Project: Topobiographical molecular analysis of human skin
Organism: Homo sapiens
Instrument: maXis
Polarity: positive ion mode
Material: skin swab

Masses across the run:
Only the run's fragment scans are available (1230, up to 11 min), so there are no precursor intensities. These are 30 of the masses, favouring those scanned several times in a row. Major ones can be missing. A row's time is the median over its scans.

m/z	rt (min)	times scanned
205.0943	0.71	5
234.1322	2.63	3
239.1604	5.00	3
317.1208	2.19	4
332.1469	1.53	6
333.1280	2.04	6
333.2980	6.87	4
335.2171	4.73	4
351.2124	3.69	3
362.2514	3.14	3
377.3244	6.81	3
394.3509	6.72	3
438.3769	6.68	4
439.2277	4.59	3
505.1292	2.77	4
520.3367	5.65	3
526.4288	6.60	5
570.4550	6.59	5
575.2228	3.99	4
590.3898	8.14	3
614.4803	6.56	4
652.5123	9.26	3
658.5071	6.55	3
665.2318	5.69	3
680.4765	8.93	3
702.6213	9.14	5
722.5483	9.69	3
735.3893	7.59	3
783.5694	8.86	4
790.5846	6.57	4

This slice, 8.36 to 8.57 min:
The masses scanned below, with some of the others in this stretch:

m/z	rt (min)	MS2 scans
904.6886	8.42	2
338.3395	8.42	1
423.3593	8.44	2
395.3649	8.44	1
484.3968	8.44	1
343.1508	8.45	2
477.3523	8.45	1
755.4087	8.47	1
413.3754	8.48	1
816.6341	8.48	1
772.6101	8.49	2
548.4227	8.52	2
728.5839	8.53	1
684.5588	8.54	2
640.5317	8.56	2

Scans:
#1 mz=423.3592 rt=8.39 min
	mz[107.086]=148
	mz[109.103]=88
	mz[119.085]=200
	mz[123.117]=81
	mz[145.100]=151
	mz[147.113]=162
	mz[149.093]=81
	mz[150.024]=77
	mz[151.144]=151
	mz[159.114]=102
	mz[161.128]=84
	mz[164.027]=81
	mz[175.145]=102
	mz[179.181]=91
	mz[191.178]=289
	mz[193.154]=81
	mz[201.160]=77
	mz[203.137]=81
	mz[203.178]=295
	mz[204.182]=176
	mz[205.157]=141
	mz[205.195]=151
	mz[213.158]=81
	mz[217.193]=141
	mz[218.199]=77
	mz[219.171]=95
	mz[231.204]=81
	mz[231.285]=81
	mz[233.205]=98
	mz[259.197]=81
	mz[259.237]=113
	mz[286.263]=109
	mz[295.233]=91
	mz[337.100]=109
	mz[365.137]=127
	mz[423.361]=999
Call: Best ion formula, uncertain: C30H47O+. This scan alone may not settle the call.

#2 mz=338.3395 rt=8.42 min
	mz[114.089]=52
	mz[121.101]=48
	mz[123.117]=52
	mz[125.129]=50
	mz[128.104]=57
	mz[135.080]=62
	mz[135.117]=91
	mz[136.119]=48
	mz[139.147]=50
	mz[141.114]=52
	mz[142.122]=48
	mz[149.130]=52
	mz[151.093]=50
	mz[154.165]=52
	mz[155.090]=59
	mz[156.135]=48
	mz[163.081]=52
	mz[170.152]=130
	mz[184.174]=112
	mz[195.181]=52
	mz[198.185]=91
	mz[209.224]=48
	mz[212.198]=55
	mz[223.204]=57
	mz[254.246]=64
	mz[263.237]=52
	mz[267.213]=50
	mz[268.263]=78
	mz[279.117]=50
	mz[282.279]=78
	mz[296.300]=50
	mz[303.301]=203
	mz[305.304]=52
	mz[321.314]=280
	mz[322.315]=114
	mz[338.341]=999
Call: Best ion formula, uncertain: C22H44NO+. Confidence 0.87.
Peak assignments: m/z 338.341 precursor; m/z 321.314 C22H41O+ (loss of NH3); m/z 303.301 C22H39+ (loss of H2O + NH3); m/z 282.279 C18H36NO+ (loss of C4H8); m/z 268.263 C17H34NO+ (loss of C5H10); m/z 254.246 C16H32NO+ (loss of C6H12); m/z 223.204 C15H27O+ (loss of C7H17N); m/z 212.198 C13H26NO+ (loss of C9H18); m/z 209.224 C15H29+ (loss of C7H15NO); m/z 198.185 C12H24NO+ (loss of C10H20); m/z 170.152 C10H20NO+ (loss of C12H24); m/z 149.130 C11H17+; m/z 142.122 C8H16NO+ (loss of C14H28); m/z 139.147 C10H19+ (loss of C12H25NO); m/z 135.117 C10H15+; m/z 123.117 C9H15+; m/z 121.101 C9H13+; m/z 114.089 C6H12NO+

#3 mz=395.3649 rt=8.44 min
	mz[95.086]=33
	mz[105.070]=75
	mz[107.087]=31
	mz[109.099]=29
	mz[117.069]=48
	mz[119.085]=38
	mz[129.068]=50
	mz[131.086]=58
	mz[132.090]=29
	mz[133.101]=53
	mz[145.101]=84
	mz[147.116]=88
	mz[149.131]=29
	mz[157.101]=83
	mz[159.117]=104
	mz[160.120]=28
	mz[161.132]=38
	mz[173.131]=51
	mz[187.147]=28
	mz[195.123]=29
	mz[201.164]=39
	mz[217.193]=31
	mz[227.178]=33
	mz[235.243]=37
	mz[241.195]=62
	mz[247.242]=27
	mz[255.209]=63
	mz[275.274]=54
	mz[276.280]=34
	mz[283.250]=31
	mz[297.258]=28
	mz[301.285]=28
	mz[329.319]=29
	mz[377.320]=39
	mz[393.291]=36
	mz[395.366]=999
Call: Best ion formula, uncertain: C29H47+. Confidence 0.60.
Possible structures for C29H46 [M+H]+ (probability): CCC(C=CC(C)C1CCC2C3CC=C4CC=CCC4(C)C3CCC12C)C(C)C (0.14); CCC(C=CC(C)C1CCC2C3C=CC45CC4CCC5(C)C3CCC12C)C(C)C (0.07); CCC(C=CC(C)C1CCC2C3CC=C4C=CCCC4(C)C3CCC12C)C(C)C (0.06); CCC(CCC(C)C1CCC2C3C=CC4=CC=CCC4(C)C3CCC12C)C(C)C (0.06); CC=C(CCC(C)C1CCC2C3CC=C4C=CCCC4(C)C3CCC12C)C(C)C (0.06); not listed (0.61)
Peak assignments: m/z 395.366 precursor; m/z 329.319 C24H41+ (loss of C5H6); m/z 301.285 C22H37+ (loss of C7H10); m/z 297.258 C22H33+ (loss of C7H14); m/z 275.274 C20H35+ (loss of C9H12); m/z 255.209 C19H27+ (loss of C10H20); m/z 247.242 C18H31+ (loss of C11H16); m/z 241.195 C18H25+ (loss of C11H22); m/z 235.243 C17H31+ (loss of C12H16); m/z 227.178 C17H23+ (loss of C12H24); m/z 217.193 C16H25+ (loss of C13H22); m/z 201.164 C15H21+ (loss of C14H26); m/z 187.147 C14H19+; m/z 173.131 C13H17+; m/z 161.132 C12H17+; m/z 159.117 C12H15+; m/z 157.101 C12H13+; m/z 149.131 C11H17+; m/z 147.116 C11H15+; m/z 145.101 C11H13+; m/z 133.101 C10H13+; m/z 131.086 C10H11+; m/z 129.068 C10H9+; m/z 119.085 C9H11+; m/z 117.069 C9H9+; m/z 109.099 C8H13+; m/z 107.087 C8H11+; m/z 105.070 C8H9+; m/z 95.086 C7H11+

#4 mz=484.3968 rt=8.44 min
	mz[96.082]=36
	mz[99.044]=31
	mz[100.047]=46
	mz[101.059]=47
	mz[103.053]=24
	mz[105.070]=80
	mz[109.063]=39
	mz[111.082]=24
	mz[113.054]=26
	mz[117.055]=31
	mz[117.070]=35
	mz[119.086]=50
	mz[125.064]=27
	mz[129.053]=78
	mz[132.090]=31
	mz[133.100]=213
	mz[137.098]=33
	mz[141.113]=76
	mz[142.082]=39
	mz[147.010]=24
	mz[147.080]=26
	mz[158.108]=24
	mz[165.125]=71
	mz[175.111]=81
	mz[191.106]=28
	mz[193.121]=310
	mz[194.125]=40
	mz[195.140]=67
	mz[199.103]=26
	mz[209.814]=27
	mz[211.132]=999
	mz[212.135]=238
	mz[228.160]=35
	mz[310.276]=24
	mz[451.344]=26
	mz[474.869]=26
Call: Best ion formula, uncertain: C28H54NO5+. Confidence 0.69.
Peak assignments: m/z 211.132 C12H19O3+; m/z 193.121 C12H17O2+; m/z 175.111 C12H15O+; m/z 165.125 C11H17O+; m/z 133.100 C10H13+; m/z 129.053 C6H9O3+; m/z 119.086 C9H11+; m/z 105.070 C8H9+; m/z 101.059 C5H9O2+

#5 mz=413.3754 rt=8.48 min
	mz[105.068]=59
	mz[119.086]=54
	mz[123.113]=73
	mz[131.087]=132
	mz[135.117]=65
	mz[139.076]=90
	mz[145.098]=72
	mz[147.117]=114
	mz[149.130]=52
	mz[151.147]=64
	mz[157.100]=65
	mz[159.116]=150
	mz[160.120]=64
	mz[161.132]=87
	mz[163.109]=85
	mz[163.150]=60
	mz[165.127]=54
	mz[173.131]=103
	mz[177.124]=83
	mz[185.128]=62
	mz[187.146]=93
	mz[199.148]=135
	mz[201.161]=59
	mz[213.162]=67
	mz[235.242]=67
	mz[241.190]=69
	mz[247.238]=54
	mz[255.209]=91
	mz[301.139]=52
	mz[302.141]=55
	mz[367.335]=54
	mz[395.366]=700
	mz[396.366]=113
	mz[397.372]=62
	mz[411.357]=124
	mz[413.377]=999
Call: Best ion formula, uncertain: C29H49O+. Confidence 0.73.
Peak assignments: m/z 413.377 precursor; m/z 395.366 C29H47+ (loss of H2O); m/z 367.335 C27H43+ (loss of C2H6O); m/z 255.209 C19H27+ (loss of C10H22O); m/z 247.238 C18H31+ (loss of C11H18O); m/z 235.242 C17H31+ (loss of C12H18O); m/z 213.162 C16H21+; m/z 201.161 C15H21+; m/z 199.148 C15H19+; m/z 187.146 C14H19+; m/z 173.131 C13H17+; m/z 165.127 C11H17O+; m/z 163.109 C11H15O+; m/z 161.132 C12H17+; m/z 159.116 C12H15+; m/z 157.100 C12H13+; m/z 151.147 C11H19+; m/z 149.130 C11H17+; m/z 147.117 C11H15+; m/z 135.117 C10H15+; m/z 119.086 C9H11+; m/z 105.068 C8H9+

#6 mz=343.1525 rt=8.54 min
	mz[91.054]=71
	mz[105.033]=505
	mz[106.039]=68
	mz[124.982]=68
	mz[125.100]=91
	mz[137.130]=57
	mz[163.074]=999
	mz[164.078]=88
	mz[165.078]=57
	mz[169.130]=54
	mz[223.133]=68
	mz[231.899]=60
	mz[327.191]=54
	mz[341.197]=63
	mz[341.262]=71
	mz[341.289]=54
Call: [M+H]+ of C20H22O5; probably Di(propylene glycol) dibenzoate, CC(COCC(C)OC(=O)c1ccccc1)OC(=O)c1ccccc1 or a near isomer. Confidence 0.81.
Possible structures for C20H22O5 [M+H]+ (probability): Di(propylene glycol) dibenzoate, CC(COCC(C)OC(=O)c1ccccc1)OC(=O)c1ccccc1 (0.31); 2-(2-benzoyloxypropoxy)propyl benzoate, CC(COC(=O)c1ccccc1)OCC(C)OC(=O)c1ccccc1 (0.11); 3-(3-benzoyloxypropoxy)propyl benzoate, O=C(OCCCOCCCOC(=O)c1ccccc1)c1ccccc1 (0.10); 2-(1-benzoyloxypropan-2-yloxy)propyl benzoate, CC(COC(=O)c1ccccc1)OC(C)COC(=O)c1ccccc1 (0.09); not listed (0.39)
Peak assignments: m/z 223.133 C13H19O3+ (loss of C7H4O2); m/z 163.074 C10H11O2+ (loss of C10H12O3); m/z 137.130 C10H17+; m/z 105.033 C7H5O+; m/z 91.054 C7H7+

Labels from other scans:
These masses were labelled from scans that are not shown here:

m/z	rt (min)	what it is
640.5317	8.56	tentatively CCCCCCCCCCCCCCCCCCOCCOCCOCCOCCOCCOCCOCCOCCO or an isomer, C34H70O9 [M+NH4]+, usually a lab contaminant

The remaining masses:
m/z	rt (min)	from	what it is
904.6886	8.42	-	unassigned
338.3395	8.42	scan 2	tentatively C22H44NO+
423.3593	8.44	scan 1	tentatively C30H47O+
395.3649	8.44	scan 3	tentatively C29H47+
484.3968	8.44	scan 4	tentatively C28H54NO5+
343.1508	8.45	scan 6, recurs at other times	likely Di(propylene glycol) dibenzoate or an isomer, C20H22O5 [M+H]+, usually a lab contaminant (perhaps background, or a peak's tail)
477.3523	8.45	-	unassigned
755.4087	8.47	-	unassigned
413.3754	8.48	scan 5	tentatively C29H49O+
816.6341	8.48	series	probably an ethoxylated polymer, in a series with steps of C2H4O
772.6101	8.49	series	probably an ethoxylated polymer, in a series with steps of C2H4O
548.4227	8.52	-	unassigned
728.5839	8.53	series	probably an ethoxylated polymer, in a series with steps of C2H4O
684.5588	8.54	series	probably an ethoxylated polymer, in a series with steps of C2H4O